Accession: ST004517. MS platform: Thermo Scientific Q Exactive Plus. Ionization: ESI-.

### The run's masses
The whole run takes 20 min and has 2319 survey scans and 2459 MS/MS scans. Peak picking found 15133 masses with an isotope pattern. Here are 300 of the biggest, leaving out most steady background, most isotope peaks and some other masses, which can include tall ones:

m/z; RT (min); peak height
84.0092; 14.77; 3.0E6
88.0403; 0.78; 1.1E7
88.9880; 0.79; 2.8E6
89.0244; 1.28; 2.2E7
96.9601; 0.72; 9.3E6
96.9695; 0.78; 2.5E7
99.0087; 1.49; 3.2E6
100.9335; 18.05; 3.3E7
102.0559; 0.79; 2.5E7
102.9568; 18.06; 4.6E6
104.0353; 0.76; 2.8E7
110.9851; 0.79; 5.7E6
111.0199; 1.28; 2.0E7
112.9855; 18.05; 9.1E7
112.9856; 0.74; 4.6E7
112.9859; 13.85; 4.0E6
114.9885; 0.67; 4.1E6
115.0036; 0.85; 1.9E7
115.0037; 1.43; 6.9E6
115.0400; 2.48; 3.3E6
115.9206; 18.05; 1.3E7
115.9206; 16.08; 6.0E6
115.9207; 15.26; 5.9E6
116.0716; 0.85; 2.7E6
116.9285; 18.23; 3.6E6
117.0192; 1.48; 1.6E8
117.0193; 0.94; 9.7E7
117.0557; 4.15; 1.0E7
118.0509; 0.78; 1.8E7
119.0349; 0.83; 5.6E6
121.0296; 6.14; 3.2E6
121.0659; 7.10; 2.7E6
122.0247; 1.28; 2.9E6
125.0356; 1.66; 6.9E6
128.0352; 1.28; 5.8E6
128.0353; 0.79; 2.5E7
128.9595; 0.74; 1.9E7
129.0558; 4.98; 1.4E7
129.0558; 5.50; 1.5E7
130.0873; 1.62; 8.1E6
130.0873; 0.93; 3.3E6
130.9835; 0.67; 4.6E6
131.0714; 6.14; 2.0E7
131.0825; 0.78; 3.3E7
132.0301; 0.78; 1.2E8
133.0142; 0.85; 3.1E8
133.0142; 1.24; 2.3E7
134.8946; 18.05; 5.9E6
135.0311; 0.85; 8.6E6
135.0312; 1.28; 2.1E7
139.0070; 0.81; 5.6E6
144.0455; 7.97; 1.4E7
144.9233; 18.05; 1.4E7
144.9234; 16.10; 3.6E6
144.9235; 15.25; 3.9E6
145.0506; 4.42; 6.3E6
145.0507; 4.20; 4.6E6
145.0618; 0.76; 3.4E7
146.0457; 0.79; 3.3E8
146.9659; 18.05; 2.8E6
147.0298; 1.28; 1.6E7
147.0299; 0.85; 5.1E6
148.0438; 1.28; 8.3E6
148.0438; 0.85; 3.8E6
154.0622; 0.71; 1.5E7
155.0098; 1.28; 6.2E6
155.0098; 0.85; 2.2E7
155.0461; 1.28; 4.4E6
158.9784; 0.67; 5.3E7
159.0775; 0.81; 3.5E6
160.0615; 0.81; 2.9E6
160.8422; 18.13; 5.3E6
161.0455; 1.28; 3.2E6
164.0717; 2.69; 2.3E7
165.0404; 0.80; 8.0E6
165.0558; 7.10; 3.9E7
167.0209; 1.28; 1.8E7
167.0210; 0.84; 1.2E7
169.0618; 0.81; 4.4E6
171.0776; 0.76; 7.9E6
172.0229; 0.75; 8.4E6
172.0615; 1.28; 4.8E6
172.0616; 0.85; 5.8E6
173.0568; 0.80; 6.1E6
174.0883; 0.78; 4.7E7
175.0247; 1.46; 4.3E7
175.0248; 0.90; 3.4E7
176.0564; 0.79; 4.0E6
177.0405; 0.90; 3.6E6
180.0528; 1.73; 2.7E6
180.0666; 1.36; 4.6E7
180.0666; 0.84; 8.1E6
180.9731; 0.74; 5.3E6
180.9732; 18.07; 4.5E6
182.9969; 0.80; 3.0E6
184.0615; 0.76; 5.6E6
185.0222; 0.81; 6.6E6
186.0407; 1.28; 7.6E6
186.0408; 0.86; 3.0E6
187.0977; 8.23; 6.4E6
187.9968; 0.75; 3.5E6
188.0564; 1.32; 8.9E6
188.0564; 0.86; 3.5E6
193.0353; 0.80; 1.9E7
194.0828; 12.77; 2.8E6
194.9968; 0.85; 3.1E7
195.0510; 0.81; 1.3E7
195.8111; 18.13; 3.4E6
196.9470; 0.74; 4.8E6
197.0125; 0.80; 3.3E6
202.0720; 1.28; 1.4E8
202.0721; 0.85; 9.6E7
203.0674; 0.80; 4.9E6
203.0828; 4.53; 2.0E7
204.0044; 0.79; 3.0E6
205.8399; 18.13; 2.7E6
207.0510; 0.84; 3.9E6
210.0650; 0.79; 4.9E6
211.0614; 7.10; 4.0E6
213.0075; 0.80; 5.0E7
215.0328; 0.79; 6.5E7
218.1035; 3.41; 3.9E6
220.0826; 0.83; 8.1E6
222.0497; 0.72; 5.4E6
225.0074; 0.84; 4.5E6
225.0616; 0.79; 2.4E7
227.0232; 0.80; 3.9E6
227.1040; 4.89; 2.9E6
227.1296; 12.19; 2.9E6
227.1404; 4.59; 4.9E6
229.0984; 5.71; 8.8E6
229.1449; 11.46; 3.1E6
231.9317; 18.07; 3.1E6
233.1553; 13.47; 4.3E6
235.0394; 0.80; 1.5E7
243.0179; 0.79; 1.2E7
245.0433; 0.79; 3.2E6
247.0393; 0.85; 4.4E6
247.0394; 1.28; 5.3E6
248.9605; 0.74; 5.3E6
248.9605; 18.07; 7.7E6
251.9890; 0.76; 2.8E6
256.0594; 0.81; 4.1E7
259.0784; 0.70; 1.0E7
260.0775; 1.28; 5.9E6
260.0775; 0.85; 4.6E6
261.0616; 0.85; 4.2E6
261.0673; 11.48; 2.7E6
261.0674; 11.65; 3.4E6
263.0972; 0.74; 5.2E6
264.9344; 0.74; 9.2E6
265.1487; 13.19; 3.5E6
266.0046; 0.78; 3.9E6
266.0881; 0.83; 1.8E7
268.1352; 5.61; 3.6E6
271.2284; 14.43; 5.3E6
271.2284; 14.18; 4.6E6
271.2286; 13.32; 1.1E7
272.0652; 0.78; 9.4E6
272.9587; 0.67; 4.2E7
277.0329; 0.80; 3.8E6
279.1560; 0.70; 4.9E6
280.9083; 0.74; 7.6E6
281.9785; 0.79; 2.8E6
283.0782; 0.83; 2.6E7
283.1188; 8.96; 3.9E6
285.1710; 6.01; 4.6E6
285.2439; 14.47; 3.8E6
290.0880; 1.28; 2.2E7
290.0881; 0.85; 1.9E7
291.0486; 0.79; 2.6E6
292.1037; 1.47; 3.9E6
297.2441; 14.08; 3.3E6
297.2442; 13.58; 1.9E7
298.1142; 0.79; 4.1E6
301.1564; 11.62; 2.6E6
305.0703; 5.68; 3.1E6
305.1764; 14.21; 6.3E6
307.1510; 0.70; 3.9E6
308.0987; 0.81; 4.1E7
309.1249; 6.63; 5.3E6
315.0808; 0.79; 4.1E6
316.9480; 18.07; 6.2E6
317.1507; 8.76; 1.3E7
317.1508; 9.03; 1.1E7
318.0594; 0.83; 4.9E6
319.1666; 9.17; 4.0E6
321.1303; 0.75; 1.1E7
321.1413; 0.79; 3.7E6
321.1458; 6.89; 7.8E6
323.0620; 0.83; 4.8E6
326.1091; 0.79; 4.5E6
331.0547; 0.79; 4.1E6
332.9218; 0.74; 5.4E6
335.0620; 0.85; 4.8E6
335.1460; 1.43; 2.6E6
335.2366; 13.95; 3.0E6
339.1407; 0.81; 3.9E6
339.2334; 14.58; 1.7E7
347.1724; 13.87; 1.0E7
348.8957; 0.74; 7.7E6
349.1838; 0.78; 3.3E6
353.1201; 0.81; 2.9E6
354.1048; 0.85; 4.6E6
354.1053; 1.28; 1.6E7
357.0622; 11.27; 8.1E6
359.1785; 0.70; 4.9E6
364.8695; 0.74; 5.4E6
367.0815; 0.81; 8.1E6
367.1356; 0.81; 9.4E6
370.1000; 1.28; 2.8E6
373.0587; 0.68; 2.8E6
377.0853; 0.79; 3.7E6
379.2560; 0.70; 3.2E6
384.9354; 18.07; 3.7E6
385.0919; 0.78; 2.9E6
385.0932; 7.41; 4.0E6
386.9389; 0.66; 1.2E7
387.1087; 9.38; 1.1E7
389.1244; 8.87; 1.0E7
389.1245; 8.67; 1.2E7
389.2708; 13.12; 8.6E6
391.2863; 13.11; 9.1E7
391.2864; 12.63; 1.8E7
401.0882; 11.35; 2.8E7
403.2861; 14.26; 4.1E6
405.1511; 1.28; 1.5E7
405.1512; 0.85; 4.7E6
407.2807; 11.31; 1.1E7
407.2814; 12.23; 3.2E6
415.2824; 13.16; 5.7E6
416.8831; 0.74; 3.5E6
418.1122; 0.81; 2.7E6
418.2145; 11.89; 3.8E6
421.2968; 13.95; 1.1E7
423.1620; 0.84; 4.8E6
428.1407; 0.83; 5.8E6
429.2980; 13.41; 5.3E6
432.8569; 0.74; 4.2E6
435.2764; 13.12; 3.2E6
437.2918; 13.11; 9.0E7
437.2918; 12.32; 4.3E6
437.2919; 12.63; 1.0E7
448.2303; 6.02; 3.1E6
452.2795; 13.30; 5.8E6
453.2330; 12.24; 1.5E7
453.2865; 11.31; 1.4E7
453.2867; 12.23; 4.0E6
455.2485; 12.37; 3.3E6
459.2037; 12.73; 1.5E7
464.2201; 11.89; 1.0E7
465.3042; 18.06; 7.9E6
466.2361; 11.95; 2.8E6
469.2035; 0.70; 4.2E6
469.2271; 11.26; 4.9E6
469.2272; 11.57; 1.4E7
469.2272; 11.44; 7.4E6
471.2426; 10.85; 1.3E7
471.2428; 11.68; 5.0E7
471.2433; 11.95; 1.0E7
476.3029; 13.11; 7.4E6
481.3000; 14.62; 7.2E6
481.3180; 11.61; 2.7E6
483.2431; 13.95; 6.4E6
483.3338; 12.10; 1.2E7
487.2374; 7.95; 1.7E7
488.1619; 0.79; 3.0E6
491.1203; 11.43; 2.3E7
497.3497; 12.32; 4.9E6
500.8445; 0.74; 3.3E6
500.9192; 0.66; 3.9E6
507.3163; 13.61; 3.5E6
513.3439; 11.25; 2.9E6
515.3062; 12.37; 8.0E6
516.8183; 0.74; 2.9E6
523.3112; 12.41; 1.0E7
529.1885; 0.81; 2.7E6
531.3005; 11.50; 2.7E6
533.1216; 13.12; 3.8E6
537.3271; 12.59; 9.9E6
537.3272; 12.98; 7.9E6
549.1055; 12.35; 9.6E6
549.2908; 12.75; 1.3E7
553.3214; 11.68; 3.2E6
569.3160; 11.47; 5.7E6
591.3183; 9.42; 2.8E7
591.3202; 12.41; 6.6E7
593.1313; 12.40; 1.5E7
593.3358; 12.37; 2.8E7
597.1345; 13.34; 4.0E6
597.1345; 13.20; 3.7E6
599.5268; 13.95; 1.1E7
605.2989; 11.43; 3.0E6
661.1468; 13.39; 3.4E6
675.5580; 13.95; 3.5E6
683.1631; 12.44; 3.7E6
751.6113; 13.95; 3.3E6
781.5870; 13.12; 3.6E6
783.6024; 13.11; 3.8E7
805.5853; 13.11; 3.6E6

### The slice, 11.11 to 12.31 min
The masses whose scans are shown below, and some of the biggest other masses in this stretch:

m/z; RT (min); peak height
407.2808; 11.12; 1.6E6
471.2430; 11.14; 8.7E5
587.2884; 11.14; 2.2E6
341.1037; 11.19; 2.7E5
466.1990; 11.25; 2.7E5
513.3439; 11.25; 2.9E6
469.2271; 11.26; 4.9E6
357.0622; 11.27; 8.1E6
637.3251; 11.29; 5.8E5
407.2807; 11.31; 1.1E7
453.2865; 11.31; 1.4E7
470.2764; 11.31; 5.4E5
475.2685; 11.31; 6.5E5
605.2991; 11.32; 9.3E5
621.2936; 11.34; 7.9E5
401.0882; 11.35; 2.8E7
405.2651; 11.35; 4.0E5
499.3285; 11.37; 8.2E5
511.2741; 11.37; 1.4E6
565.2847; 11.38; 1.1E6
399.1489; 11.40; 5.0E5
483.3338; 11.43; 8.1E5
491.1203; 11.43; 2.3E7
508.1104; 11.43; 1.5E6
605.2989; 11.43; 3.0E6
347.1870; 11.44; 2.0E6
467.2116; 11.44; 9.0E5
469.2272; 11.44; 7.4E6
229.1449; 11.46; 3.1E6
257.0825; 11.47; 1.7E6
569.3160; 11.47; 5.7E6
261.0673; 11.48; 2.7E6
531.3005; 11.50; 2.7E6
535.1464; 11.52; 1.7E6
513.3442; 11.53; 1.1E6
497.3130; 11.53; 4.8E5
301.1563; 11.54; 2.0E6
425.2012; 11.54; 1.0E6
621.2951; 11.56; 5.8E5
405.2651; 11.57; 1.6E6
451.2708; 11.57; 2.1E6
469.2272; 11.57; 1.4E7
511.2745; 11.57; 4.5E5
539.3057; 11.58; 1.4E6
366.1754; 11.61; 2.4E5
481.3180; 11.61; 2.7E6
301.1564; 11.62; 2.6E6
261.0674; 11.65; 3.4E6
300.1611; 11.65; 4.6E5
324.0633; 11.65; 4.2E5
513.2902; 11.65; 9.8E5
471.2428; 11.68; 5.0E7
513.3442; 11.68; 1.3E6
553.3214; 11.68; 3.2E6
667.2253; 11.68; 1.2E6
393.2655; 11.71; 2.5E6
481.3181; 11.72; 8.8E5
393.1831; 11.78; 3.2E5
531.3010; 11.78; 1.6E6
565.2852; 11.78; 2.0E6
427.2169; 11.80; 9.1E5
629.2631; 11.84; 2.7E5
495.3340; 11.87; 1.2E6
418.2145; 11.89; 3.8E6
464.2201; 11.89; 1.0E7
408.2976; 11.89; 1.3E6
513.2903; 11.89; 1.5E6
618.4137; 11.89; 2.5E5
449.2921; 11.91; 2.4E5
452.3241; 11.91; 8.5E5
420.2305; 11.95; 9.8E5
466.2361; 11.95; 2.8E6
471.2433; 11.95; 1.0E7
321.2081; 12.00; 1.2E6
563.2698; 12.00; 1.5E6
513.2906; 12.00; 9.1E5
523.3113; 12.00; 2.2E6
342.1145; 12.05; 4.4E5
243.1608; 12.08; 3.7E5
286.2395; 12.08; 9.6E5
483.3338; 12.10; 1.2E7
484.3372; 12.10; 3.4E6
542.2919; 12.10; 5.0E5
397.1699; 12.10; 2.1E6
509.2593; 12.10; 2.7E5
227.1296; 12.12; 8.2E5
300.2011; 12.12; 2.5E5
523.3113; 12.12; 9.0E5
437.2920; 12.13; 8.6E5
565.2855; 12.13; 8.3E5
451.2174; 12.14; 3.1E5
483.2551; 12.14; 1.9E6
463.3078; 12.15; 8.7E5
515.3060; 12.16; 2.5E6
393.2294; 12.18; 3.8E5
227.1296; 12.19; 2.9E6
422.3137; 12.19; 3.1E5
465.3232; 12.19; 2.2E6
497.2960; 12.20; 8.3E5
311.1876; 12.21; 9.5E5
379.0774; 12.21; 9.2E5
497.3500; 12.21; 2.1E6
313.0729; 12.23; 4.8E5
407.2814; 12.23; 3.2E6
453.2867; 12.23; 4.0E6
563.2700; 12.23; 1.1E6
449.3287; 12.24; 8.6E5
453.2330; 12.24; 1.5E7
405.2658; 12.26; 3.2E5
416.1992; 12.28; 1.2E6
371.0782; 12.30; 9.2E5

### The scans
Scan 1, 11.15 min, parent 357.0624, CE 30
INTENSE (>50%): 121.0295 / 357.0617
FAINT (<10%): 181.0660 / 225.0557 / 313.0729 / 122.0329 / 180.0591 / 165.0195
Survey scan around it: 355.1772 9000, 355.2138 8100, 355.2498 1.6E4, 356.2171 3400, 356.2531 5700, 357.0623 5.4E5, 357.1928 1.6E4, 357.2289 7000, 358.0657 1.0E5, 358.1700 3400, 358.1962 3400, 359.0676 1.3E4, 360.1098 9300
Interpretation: Likely formula C18H14O8 ([M-H]-, ion C18H13O8-).
Peak assignments: 121.0295 C7H5O2-; 181.0660 C13H9O-; 225.0557 C14H9O3-; 357.0617 precursor

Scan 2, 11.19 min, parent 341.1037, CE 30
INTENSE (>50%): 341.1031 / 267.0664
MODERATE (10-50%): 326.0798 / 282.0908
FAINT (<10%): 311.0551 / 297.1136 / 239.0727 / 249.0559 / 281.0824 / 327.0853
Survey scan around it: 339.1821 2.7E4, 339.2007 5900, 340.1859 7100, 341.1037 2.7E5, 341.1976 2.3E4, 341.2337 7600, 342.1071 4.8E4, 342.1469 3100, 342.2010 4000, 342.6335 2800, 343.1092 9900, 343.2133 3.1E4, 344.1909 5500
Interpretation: Composition C19H17O6-; not identified further.
Peak assignments: 249.0559 C16H9O3- (C3H8O3 lost); 267.0664 C16H11O4- (C3H6O2 lost); 281.0824 C17H13O4- (C2H4O2 lost); 297.1136 C18H17O4- (CO2 lost); 311.0551 C17H11O6- (C2H6 lost); 326.0798 C18H14O6-•; 341.1031 precursor

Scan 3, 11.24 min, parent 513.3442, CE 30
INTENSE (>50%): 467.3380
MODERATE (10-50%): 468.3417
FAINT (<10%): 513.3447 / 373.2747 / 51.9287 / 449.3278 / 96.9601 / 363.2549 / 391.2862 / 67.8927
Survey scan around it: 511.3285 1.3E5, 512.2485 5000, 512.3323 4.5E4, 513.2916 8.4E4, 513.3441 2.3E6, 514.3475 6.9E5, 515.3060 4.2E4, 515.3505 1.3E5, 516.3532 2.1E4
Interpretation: Composition C28H49O8-; not identified further.
Peak assignments: 449.3278 C27H45O5- (CH2O2 + H2O lost); 467.3380 C27H47O6- (CH2O2 lost); 513.3447 precursor

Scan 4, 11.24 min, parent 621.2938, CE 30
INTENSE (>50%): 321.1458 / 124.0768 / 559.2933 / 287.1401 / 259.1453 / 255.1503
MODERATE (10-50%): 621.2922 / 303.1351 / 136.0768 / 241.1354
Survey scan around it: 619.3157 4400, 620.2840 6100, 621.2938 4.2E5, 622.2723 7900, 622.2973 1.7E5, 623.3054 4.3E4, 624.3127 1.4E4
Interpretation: Likely formula C33H42N4O8 ([M-H]-, ion C33H41N4O8-).
Peak assignments: 124.0768 C7H10NO-; 136.0768 C8H10NO-; 241.1354 C15H17N2O-; 255.1503 C16H19N2O-; 259.1453 C15H19N2O2-; 287.1401 C16H19N2O3-; 303.1351 C16H19N2O4-; 321.1458 C16H21N2O5-; 559.2933 C32H39N4O5- (CH2O3 lost); 621.2922 precursor

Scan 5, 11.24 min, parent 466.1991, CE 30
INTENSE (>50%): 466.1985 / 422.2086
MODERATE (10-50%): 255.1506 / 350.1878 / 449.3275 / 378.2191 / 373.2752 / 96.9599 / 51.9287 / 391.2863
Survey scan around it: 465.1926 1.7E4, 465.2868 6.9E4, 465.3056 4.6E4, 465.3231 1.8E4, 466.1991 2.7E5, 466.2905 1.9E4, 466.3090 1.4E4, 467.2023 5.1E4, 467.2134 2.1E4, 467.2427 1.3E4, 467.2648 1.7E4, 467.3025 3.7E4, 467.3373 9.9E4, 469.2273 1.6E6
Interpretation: Likely formula C25H29N3O6 ([M-H]-, ion C25H28N3O6-).
Peak assignments: 255.1506 C16H19N2O-; 350.1878 C21H24N3O2-; 378.2191 C23H28N3O2- (C2O4 lost); 422.2086 C24H28N3O4- (CO2 lost); 466.1985 precursor

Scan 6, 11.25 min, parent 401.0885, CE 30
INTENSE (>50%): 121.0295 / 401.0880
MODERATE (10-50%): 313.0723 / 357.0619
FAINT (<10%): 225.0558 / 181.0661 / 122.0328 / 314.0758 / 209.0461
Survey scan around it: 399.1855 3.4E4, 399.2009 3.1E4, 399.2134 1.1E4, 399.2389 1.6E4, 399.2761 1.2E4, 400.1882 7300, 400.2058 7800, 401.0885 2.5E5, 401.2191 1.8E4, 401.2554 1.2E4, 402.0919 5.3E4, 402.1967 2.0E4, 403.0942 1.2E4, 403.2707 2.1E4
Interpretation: Tentative composition C20H17O9-.
Peak assignments: 121.0295 C7H5O2-; 181.0661 C13H9O-; 225.0558 C14H9O3-; 313.0723 C17H13O6- (C3H4O3 lost); 357.0619 C18H13O8- (C2H4O lost); 401.0880 precursor
Candidates for C20H18O9 [M-H]-, with the chance of each: O=C(O)c1ccc(C(=O)OCCOC(=O)c2ccc(C(=O)OCCO)cc2)cc1 (0.34); O=C(O)c1ccc(C(=O)OCCOCCOC(=O)c2ccc(C(=O)O)cc2)cc1 (0.08); something else (0.58)

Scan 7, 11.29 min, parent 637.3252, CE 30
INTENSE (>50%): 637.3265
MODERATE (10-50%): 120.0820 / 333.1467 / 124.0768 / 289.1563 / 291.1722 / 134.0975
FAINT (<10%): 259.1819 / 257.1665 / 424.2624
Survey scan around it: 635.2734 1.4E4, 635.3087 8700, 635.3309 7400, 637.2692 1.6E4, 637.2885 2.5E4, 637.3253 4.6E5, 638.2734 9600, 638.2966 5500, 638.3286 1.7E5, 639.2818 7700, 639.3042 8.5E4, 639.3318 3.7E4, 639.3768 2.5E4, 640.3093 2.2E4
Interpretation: Likely formula C34H46N4O8 ([M-H]-, ion C34H45N4O8-).
Peak assignments: 120.0820 C8H10N-; 124.0768 C7H10NO-; 134.0975 C9H12N-; 257.1665 C16H21N2O-; 259.1819 C16H23N2O-; 289.1563 C16H21N2O3-; 291.1722 C16H23N2O3-; 333.1467 C17H21N2O5-; 637.3265 precursor

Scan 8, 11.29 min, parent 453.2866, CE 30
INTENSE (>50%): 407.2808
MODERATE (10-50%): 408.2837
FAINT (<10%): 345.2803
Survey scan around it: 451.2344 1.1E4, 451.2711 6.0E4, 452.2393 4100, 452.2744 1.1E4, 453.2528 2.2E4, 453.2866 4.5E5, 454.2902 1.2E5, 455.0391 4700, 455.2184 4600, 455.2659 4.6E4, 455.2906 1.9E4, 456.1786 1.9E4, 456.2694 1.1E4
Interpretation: Composition C25H41O7-; not identified further. Class: Steroids and steroid derivatives.
Peak assignments: 345.2803 C23H37O2-; 407.2808 C24H39O5- (CH2O2 lost)

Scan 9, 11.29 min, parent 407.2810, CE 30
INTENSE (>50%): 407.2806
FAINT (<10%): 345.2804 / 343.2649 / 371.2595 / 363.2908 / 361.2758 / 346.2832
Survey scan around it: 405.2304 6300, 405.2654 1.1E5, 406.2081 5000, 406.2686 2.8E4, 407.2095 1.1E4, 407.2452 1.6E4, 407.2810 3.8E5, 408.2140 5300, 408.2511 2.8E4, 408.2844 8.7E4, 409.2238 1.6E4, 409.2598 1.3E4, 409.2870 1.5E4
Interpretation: Comes out with scan 8, and together they fit one molecule, C24H40O5, as [M+HCOO]- there and [M-H]- here. So this ion is probably C24H39O5-.
Peak assignments: 343.2649 C23H35O2- (CH2O2 + H2O lost); 345.2804 C23H37O2- (CH2O3 lost); 361.2758 C23H37O3- (CH2O2 lost); 363.2908 C23H39O3- (CO2 lost); 371.2595 C24H35O3- (2 H2O lost); 407.2806 precursor

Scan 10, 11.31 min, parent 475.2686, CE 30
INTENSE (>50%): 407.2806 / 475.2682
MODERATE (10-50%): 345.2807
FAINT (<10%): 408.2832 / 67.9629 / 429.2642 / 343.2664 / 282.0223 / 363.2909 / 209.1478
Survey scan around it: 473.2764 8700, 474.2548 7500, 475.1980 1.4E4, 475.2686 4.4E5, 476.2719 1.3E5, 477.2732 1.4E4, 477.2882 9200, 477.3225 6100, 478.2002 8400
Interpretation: Appears at about the same time as scan 8, and together they fit one molecule, C24H40O5, as [M+HCOO]- there and [M-H+HCOONa]- here. So this ion is probably C25H40NaO7-.
Peak assignments: 345.2807 C23H37O2-; 407.2806 C24H39O5- (CHNaO2 lost); 475.2682 precursor

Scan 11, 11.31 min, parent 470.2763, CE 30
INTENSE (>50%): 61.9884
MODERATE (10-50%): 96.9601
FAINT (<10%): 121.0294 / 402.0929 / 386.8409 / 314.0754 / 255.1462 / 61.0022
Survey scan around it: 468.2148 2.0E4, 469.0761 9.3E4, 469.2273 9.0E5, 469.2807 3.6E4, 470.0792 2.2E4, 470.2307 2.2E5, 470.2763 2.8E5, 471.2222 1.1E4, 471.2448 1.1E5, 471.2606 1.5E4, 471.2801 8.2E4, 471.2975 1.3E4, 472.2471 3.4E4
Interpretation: Appears at about the same time as scan 8, and together they fit one molecule, C24H40O5, as [M+HCOO]- there and [M+NO3]- here. That would make the ion C24H40NO8-.
Peak assignments: 121.0294 C7H5O2-

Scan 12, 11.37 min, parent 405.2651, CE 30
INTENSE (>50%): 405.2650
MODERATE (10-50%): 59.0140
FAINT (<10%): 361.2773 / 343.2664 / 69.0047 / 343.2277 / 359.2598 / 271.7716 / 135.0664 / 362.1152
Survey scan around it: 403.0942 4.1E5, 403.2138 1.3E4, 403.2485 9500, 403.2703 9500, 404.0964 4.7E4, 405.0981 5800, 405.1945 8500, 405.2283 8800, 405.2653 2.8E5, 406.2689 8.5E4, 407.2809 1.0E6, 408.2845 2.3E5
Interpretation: Composition C24H37O5-; not identified further.
Peak assignments: 59.0140 C2H3O2-; 135.0664 C5H11O4-; 343.2277 C22H31O3- (C2H6O2 lost); 359.2598 C23H35O3- (CH2O2 lost); 405.2650 precursor

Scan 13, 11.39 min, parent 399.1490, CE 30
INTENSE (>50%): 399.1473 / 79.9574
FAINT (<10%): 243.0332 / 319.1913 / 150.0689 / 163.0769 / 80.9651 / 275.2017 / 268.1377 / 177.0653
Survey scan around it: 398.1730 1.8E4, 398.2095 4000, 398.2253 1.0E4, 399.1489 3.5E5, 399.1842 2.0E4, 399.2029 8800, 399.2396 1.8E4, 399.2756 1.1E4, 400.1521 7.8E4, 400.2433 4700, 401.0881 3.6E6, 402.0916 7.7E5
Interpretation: Likely formula C19H28O7S ([M-H]-, ion C19H27O7S-).
Peak assignments: 80.9651 HO3S-; 163.0769 C10H11O2-; 243.0332 C10H11O5S-; 319.1913 C19H27O4- (SO3 lost); 399.1473 precursor
Candidates for C19H28O7S [M-H]-, with the chance of each: Cc1c(C)c2c(c(C)c1OS(=O)(=O)O)CCC(C)(CCCC(C)C(=O)O)O2 (in silico) (0.23); something else (0.77)

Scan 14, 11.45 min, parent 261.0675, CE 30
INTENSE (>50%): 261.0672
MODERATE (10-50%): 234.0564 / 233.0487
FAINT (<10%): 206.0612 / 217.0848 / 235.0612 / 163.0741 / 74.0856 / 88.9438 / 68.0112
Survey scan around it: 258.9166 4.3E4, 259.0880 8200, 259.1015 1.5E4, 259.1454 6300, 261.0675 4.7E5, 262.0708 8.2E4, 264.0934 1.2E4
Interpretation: Likely formula C16H10N2O2 ([M-H]-, ion C16H9N2O2-).
Peak assignments: 206.0612 C14H8NO- (C2HNO lost); 234.0564 C15H8NO2- (HCN lost); 261.0672 precursor
Candidates for C16H10N2O2 [M-H]-, with the chance of each: 2,3-bis(4-hydroxyphenyl)but-2-enedinitrile, N#CC(=C(C#N)c1ccc(O)cc1)c1ccc(O)cc1 (0.13); something else (0.87)

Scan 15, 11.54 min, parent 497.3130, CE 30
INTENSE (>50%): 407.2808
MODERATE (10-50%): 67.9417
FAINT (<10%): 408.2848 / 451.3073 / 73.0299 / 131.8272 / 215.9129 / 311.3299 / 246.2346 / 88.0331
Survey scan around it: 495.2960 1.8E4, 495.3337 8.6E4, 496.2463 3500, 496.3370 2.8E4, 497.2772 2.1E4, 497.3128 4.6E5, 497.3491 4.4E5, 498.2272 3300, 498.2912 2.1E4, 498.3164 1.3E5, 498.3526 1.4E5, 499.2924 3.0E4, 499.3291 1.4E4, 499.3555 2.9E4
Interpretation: Composition C27H45O8-; not identified further.
Peak assignments: 407.2808 C24H39O5- (C3H6O3 lost); 451.3073 C26H43O6- (CH2O2 lost)

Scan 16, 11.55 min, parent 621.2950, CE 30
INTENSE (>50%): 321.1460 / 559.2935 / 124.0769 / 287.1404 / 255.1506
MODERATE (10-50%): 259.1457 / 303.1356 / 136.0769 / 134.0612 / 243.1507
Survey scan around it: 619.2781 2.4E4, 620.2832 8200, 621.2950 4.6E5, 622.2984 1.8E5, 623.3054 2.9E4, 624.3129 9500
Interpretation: Likely formula C33H42N4O8 ([M-H]-, ion C33H41N4O8-).
Peak assignments: 124.0769 C7H10NO-; 134.0612 C8H8NO-; 136.0769 C8H10NO-; 243.1507 C15H19N2O-; 255.1506 C16H19N2O-; 259.1457 C15H19N2O2-; 287.1404 C16H19N2O3-; 303.1356 C16H19N2O4-; 321.1460 C16H21N2O5-; 559.2935 C32H39N4O5- (CH2O3 lost)

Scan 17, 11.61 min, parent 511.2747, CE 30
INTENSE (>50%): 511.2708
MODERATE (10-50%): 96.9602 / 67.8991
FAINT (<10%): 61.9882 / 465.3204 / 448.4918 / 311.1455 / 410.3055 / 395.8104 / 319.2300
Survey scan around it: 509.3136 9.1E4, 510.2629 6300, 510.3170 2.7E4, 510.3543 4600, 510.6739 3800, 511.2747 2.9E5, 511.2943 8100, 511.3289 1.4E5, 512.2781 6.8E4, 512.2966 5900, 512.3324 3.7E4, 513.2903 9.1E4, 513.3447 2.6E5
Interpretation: Likely formula C27H44O7S ([M-H]-, ion C27H43O7S-).
Peak assignments: 96.9602 HO4S-; 511.2708 precursor
Candidates for C27H44O7S [M-H]-, with the chance of each: eurysterol B sulfonic acid, CC(C)CC=CC(C)C1CCC2C1(C)CCC1C23CC(O)C2(O)CC(OS(=O)(=O)O)CCC12CO3 (0.15); CC(C)C(O)C(=O)CC(C)C1CCC2C3CC(O)C4CC(OS(=O)(=O)O)CCC4(C)C3=CCC12C (0.05); something else (0.80)

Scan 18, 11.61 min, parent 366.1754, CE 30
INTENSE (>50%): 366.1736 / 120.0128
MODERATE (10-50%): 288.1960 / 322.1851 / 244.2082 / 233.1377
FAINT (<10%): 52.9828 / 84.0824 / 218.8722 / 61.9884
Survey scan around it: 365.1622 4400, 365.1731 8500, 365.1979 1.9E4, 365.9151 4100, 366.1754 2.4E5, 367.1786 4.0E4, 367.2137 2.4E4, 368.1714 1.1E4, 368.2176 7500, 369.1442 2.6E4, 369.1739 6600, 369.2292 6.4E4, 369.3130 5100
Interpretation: Composition C19H28NO4S-; not identified further. Class: Carboxylic acids and derivatives. This scan alone may not settle the call.
Peak assignments: 84.0824 C5H10N-; 120.0128 C3H6NO2S-; 233.1377 C15H21S-; 288.1960 C18H26NO2- (CH2O2S lost); 322.1851 C18H28NO2S- (CO2 lost); 366.1736 precursor

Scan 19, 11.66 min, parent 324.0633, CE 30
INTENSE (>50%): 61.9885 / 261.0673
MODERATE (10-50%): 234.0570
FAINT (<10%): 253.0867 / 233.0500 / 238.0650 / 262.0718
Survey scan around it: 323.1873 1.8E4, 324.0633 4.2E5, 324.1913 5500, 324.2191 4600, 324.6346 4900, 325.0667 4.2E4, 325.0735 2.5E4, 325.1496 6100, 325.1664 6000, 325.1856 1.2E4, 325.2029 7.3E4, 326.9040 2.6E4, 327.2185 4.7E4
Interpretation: No confident match or formula.

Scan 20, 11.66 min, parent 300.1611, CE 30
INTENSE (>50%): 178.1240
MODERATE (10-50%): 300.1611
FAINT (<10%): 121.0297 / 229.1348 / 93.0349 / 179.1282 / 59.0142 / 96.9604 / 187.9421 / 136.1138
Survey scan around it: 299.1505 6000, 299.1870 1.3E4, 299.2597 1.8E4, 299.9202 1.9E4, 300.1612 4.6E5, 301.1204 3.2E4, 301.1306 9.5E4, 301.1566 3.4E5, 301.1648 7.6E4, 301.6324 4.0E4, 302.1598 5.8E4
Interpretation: Likely formula C18H23NO3 ([M-H]-, ion C18H22NO3-). Class: Phenols.
Peak assignments: 121.0297 C7H5O2-; 178.1240 C11H16NO-; 300.1611 precursor
Candidates for C18H23NO3 [M-H]-, with the chance of each: N-[(3,4-dihydroxyphenyl)methyl]adamantane-1-carboxamide, O=C(NCc1ccc(O)c(O)c1)C12CC3CC(CC(C3)C1)C2 (0.15); O=C(CCc1ccc(O)c(O)c1)NC12CC3CC(CC1C3)C2 (0.12); something else (0.73)

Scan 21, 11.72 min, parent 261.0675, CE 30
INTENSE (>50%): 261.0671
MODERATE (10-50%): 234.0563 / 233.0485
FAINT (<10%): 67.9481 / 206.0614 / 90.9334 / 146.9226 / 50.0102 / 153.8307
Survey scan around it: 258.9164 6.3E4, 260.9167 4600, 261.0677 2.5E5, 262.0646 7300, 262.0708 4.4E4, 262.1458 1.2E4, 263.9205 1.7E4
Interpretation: Likely formula C16H10N2O2 ([M-H]-, ion C16H9N2O2-).
Peak assignments: 206.0614 C14H8NO- (C2HNO lost); 234.0563 C15H8NO2- (HCN lost); 261.0671 precursor
Candidates for C16H10N2O2 [M-H]-, with the chance of each: 2,3-bis(4-hydroxyphenyl)but-2-enedinitrile, N#CC(=C(C#N)c1ccc(O)cc1)c1ccc(O)cc1 (0.13); something else (0.87)

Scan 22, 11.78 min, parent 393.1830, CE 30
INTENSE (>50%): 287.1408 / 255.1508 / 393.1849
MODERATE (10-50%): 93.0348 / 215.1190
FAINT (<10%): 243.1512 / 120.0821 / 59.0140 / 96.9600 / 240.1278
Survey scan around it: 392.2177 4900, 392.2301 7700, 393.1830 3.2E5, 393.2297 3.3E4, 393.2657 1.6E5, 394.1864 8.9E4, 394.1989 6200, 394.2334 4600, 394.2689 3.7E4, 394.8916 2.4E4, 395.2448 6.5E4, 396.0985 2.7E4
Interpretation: Level 4: C20H26FN2O5-.
Peak assignments: 59.0140 C2H3O2-; 243.1512 C12H20FN2O2-; 393.1849 precursor

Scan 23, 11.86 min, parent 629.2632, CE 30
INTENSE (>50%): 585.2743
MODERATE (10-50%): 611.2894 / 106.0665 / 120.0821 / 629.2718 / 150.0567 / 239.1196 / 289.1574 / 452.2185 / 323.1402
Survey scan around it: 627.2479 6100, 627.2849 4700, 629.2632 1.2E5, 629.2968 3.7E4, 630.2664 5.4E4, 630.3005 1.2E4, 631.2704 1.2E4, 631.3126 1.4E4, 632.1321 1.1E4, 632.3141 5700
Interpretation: Not annotated.

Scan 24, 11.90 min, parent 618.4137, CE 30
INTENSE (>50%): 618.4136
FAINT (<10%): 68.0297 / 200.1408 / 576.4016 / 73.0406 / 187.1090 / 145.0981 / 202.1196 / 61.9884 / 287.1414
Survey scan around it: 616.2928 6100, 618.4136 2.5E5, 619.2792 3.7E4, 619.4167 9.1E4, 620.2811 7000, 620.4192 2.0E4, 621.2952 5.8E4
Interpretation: Precursor loses C2H2O to 576.4016.

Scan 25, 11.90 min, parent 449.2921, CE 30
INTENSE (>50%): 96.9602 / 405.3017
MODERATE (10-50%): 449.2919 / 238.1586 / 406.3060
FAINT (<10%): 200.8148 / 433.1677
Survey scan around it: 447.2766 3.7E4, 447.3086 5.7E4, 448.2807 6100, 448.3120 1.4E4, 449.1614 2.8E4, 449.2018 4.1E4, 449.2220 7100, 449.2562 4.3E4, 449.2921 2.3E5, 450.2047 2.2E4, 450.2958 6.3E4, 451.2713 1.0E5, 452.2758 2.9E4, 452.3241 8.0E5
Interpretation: Tentative composition C26H41O6-.

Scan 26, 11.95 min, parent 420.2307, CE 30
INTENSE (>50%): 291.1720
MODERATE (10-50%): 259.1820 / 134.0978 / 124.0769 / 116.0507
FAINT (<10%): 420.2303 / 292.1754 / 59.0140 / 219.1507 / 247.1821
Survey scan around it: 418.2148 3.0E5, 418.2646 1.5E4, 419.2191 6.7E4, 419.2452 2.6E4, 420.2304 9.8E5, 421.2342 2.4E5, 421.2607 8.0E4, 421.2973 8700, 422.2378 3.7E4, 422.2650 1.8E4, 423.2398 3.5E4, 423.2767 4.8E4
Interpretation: Formula candidates: C25H30N3O3-, score 0.15.

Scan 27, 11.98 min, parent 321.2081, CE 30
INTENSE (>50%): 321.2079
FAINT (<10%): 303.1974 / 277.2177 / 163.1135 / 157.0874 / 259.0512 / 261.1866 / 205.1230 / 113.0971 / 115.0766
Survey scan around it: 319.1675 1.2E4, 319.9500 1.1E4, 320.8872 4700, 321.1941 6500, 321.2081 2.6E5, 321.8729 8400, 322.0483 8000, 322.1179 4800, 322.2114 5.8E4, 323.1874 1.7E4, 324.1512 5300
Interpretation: Composition C19H29O4-; not identified further.
Peak assignments: 113.0971 C7H13O-; 115.0766 C6H11O2-; 157.0874 C8H13O3-; 163.1135 C11H15O-; 205.1230 C13H17O2-; 261.1866 C17H25O2- (C2H4O2 lost); 277.2177 C18H29O2- (CO2 lost); 303.1974 C19H27O3- (H2O lost); 321.2079 precursor

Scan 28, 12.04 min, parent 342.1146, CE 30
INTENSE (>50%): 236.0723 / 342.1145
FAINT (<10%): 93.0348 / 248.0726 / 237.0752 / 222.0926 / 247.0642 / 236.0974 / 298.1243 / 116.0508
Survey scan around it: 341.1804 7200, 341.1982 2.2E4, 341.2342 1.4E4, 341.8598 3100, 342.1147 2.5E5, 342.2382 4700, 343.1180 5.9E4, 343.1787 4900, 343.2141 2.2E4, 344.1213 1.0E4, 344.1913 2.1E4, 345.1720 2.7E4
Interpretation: Tentative composition C22H16NO3-.
Peak assignments: 93.0348 C6H5O-; 222.0926 C15H12NO-; 236.0723 C15H10NO2-; 342.1145 precursor
Candidates for C22H17NO3 [M-H]-, with the chance of each: Uvarindole C, O=C(c1ccccc1O)c1[nH]c2ccccc2c1Cc1ccccc1O (0.20); something else (0.80)

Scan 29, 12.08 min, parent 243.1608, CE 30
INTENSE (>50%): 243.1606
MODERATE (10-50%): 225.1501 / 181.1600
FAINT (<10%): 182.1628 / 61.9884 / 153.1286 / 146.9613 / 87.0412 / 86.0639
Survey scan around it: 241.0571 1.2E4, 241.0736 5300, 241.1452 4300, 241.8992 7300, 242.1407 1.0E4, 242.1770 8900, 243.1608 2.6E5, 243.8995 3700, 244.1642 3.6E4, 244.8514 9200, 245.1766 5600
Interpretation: Likely Brassylic acid, O=C(O)CCCCCCCCCCCC(=O)O or a close isomer (C13H24O4, [M-H]-). Class: Fatty Acyls.
Peak assignments: 153.1286 C10H17O- (C3H6O3 lost); 181.1600 C12H21O- (CH2O3 lost); 225.1501 C13H21O3- (H2O lost); 243.1606 precursor

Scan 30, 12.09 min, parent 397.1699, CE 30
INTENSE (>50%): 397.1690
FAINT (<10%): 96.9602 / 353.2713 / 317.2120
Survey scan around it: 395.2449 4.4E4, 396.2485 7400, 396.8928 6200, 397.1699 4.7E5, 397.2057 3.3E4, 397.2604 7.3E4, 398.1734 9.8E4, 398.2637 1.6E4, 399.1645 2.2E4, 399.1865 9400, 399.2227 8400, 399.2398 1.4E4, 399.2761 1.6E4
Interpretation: Tentative composition C20H29O6S-.
Peak assignments: 96.9602 HO4S-; 317.2120 C20H29O3- (SO3 lost); 397.1690 precursor
Candidates for C20H30O6S [M-H]-, with the chance of each: CC1(CCOS(=O)(=O)O)C=C2C=CC3C(C)(C(=O)O)CCCC3(C)C2CC1 (0.13); CC12CCC(OS(=O)(=O)O)C=C1CCC1C2CCC2(C)C(C(=O)O)CCC12 (0.05); something else (0.82)

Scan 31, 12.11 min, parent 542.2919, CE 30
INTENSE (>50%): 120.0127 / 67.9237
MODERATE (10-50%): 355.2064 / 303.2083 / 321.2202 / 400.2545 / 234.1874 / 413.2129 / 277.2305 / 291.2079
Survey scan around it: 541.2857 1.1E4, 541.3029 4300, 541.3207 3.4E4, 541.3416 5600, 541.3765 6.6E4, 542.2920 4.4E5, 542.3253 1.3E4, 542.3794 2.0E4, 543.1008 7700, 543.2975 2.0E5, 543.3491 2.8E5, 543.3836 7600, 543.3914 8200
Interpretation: Unassigned.

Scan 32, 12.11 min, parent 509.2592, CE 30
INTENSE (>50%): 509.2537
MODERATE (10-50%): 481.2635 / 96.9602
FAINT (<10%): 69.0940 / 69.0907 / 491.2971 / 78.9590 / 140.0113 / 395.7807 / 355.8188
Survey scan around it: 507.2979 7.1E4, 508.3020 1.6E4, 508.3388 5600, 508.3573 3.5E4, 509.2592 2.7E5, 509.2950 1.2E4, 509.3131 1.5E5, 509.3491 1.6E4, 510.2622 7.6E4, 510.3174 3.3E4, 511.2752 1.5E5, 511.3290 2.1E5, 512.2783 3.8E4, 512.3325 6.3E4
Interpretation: Formula candidates: C27H41O7S-, score 0.32. Precursor loses CO to 481.2635.

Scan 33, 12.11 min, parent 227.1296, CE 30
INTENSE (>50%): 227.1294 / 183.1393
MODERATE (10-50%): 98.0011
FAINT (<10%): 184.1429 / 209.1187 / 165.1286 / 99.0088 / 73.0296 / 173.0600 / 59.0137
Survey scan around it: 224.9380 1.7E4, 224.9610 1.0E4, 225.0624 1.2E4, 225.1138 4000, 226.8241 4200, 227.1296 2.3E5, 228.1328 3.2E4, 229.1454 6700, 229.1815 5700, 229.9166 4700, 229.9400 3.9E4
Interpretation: Likely formula C12H20O4 ([M-H]-, ion C12H19O4-).
Peak assignments: 98.0011 C4H2O3-•; 183.1393 C11H19O2- (CO2 lost); 209.1187 C12H17O3- (H2O lost); 227.1294 precursor

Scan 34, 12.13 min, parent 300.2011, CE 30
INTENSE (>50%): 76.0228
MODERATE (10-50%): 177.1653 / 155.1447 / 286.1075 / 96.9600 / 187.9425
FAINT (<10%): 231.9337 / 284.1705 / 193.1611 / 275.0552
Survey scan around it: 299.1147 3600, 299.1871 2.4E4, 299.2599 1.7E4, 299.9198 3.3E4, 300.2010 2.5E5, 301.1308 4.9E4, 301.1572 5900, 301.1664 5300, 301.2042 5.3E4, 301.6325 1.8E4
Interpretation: Formula candidates: C16H30NO2S-, score 0.23.

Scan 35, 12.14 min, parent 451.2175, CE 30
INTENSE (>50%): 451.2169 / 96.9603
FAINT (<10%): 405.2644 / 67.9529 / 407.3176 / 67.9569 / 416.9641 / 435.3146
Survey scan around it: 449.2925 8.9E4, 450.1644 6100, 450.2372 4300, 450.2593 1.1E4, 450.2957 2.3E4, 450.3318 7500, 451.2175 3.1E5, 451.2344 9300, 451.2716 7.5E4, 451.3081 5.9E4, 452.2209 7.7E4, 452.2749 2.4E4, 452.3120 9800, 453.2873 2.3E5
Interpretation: Tentative composition C24H35O6S-.
Peak assignments: 96.9603 HO4S-; 451.2169 precursor

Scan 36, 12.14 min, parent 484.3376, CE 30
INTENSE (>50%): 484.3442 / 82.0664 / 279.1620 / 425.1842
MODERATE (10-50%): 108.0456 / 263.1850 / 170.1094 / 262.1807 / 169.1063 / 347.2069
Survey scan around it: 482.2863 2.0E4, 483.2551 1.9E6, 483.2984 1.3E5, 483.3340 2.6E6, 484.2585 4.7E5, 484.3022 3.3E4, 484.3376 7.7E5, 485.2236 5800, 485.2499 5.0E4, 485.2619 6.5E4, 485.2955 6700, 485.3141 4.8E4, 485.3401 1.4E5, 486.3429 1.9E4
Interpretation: Tentative composition C27H47O7-. The selected precursor is its M+1 isotope peak.

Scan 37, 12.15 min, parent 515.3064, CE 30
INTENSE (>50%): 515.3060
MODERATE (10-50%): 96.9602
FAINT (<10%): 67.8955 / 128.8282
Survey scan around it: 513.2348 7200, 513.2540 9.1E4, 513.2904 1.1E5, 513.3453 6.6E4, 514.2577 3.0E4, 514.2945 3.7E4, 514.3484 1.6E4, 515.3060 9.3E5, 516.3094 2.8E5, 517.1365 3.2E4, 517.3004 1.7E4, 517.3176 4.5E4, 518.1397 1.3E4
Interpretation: Likely formula C27H48O7S ([M-H]-, ion C27H47O7S-). This scan alone may not settle the call.
Peak assignments: 96.9602 HO4S-; 515.3060 precursor
Candidates for C27H48O7S [M-H]-, with the chance of each: CC(CO)CCCC(C)C1CCC2C3C(O)CC4C(O)C(OS(=O)(=O)O)CCC4(C)C3CCC12C (0.12); CC(CCCC(C)C1CCC2C3C(O)CC4C(O)C(O)CCC4(C)C3CCC12C)COS(=O)(=O)O (0.09); CC(C)C(CCC(C)C1CC(O)C2C3CC(O)C4CC(O)CCC4(C)C3CCC12C)OS(=O)(=O)O (0.05); CC(CCCC(C)C1CCC2C1(C)CCC1C3(C)CCC(O)CC3CC(O)C12O)COS(=O)(=O)O (0.04); something else (0.70)

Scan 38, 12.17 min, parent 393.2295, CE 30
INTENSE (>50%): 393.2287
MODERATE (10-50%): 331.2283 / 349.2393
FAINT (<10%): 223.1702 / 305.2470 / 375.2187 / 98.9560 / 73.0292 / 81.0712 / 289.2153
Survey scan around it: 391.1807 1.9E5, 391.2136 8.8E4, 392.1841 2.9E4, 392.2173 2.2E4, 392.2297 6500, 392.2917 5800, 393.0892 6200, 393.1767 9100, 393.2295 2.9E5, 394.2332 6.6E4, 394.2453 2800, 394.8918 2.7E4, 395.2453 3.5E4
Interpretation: Likely formula C22H34O6 ([M-H]-, ion C22H33O6-).
Peak assignments: 73.0292 C3H5O2-; 81.0712 C6H9-; 223.1702 C14H23O2-; 305.2470 C20H33O2- (C2O4 lost); 331.2283 C21H31O3- (CH2O3 lost); 349.2393 C21H33O4- (CO2 lost); 375.2187 C22H31O5- (H2O lost); 393.2287 precursor
Candidates for C22H34O6 [M-H]-, with the chance of each: CC(=CCCC(C)CCC(=O)O)CCC=C(CCC=C(C)CC(=O)O)C(=O)O (0.11); something else (0.89)

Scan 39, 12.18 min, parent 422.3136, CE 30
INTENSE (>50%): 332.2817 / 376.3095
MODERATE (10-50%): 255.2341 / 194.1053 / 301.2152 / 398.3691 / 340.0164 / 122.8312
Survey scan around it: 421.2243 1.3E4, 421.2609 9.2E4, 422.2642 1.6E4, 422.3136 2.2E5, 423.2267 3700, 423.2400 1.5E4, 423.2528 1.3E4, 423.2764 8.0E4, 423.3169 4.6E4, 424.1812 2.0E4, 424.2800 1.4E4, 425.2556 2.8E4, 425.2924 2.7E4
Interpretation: Tentative composition C21H44NO7-. This scan alone may not settle the call.

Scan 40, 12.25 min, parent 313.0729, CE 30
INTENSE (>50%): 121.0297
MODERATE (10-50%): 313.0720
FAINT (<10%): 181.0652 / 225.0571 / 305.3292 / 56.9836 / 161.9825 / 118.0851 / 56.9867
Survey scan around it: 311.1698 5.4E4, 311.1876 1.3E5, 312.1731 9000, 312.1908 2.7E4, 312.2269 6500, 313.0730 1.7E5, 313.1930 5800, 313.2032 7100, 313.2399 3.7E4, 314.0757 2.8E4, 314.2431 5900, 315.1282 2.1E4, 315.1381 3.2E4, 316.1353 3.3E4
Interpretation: Likely formula C17H14O6 ([M-H]-, ion C17H13O6-).
Peak assignments: 121.0297 C7H5O2-; 181.0652 C13H9O-; 313.0720 precursor

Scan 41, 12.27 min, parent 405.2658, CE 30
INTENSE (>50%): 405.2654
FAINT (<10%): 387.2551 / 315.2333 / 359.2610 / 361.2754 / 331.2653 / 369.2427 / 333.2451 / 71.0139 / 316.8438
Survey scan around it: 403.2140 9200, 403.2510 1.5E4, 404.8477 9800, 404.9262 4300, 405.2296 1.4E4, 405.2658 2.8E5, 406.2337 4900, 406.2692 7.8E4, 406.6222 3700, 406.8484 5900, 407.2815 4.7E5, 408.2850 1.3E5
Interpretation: Composition C24H37O5-; not identified further.
Peak assignments: 71.0139 C3H3O2-; 315.2333 C21H31O2- (C3H6O3 lost); 331.2653 C22H35O2- (C2H2O3 lost); 361.2754 C23H37O3- (CO2 lost); 369.2427 C24H33O3- (2 H2O lost); 387.2551 C24H35O4- (H2O lost); 405.2654 precursor

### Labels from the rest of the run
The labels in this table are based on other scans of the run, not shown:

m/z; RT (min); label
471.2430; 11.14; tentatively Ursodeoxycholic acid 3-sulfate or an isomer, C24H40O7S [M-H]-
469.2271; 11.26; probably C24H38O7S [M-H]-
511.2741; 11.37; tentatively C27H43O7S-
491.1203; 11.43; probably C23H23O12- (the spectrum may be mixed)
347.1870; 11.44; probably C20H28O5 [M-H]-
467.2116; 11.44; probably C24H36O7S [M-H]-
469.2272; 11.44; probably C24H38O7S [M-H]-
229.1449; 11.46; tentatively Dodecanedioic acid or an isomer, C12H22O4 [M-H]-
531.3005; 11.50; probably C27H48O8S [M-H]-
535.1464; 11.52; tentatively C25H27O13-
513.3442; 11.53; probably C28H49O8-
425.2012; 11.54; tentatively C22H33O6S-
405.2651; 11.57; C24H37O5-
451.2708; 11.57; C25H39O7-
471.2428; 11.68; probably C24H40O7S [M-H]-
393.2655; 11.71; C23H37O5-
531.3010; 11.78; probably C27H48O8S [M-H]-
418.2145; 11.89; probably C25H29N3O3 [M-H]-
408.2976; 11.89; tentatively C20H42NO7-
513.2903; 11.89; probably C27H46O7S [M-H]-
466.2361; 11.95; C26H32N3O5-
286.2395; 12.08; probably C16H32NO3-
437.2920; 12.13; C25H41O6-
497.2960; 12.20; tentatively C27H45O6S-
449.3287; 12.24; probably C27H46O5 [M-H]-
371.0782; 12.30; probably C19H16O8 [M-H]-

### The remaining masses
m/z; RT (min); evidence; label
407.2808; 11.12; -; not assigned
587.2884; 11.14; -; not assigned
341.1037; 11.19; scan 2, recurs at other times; C19H17O6- (perhaps background, or a peak's tail)
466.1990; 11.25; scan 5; probably C25H29N3O6 [M-H]-
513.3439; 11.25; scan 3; C28H49O8-
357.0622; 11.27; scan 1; probably C18H14O8 [M-H]-
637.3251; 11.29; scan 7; probably C34H46N4O8 [M-H]-
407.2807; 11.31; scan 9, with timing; probably [M-H]- of the molecule that gives 453.2865 (C24H40O5)
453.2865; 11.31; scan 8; C25H41O7-, which with 407.2807, 470.2764 and 475.2685 fits [M+HCOO]- of C24H40O5
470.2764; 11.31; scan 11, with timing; probably [M+NO3]- of the molecule that gives 453.2865 (C24H40O5)
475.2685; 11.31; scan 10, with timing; probably [M-H+HCOONa]- of the molecule that gives 453.2865 (C24H40O5)
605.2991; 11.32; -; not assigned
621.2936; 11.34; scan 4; probably C33H42N4O8 [M-H]-
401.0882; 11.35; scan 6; tentatively C20H17O9-
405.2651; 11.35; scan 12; C24H37O5-
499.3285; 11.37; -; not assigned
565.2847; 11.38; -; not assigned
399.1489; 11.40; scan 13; probably C19H28O7S [M-H]-
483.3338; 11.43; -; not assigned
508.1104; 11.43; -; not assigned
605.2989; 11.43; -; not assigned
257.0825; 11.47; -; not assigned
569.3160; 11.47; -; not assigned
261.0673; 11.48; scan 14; probably C16H10N2O2 [M-H]-
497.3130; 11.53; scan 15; C27H45O8-
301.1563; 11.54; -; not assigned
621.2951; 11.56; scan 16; probably C33H42N4O8 [M-H]-
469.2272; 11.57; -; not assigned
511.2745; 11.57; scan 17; probably C27H44O7S [M-H]-
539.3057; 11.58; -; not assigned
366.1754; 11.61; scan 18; probably C19H28NO4S-
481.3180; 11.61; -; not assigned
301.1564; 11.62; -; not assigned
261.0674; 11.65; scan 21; probably C16H10N2O2 [M-H]-
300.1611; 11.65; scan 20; probably C18H23NO3 [M-H]-
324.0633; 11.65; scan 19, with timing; probably [M+NO3]- of the molecule that gives 261.0674 (C16H10N2O2)
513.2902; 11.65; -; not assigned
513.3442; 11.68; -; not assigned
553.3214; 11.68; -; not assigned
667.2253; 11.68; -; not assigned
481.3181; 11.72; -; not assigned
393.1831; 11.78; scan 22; C20H26FN2O5-
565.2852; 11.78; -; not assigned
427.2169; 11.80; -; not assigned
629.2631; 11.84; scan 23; not assigned
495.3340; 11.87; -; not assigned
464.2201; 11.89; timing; probably [M+HCOO]- of the molecule that gives 418.2145 (C25H29N3O3)
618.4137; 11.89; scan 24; not assigned
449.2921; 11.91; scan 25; tentatively C26H41O6-
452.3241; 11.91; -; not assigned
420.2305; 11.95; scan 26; not assigned
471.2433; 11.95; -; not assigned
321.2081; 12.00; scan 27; C19H29O4-
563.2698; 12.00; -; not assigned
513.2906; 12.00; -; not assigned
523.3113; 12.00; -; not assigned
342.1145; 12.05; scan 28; tentatively C22H16NO3-
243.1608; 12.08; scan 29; likely Brassylic acid or an isomer, C13H24O4 [M-H]-, usually a lab contaminant
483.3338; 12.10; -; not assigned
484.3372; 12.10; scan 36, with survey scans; probably an isotope peak of 483.3338
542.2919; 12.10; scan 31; not assigned
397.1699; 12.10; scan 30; tentatively C20H29O6S-
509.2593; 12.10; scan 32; not assigned
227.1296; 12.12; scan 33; probably C12H20O4 [M-H]-
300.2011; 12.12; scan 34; not assigned
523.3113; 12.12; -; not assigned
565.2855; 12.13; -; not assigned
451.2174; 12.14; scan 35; tentatively C24H35O6S-
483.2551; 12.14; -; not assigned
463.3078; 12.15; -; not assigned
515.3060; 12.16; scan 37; probably C27H48O7S [M-H]-
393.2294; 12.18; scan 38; probably C22H34O6 [M-H]-
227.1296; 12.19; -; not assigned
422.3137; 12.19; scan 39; tentatively C21H44NO7-
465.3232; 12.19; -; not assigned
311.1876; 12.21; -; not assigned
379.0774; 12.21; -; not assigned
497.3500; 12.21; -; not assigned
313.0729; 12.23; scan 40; probably C17H14O6 [M-H]-
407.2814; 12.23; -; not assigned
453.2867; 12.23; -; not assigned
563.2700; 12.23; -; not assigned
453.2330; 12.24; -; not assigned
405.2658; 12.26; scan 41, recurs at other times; C24H37O5- (perhaps background, or a peak's tail)
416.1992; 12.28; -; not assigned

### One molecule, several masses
- At 11.31 min, 4 masses probably come from one molecule, C24H40O5: 453.2865 [M+HCOO]-, 407.2807 [M-H]-, 470.2764 [M+NO3]- and 475.2685 [M-H+HCOONa]-.
- At 11.65 min, 2 masses probably come from one molecule, C16H10N2O2: 261.0674 [M-H]- and 324.0633 [M+NO3]-.
- At 11.89 min, 2 masses probably come from one molecule, C25H29N3O3: 418.2145 [M-H]- and 464.2201 [M+HCOO]-.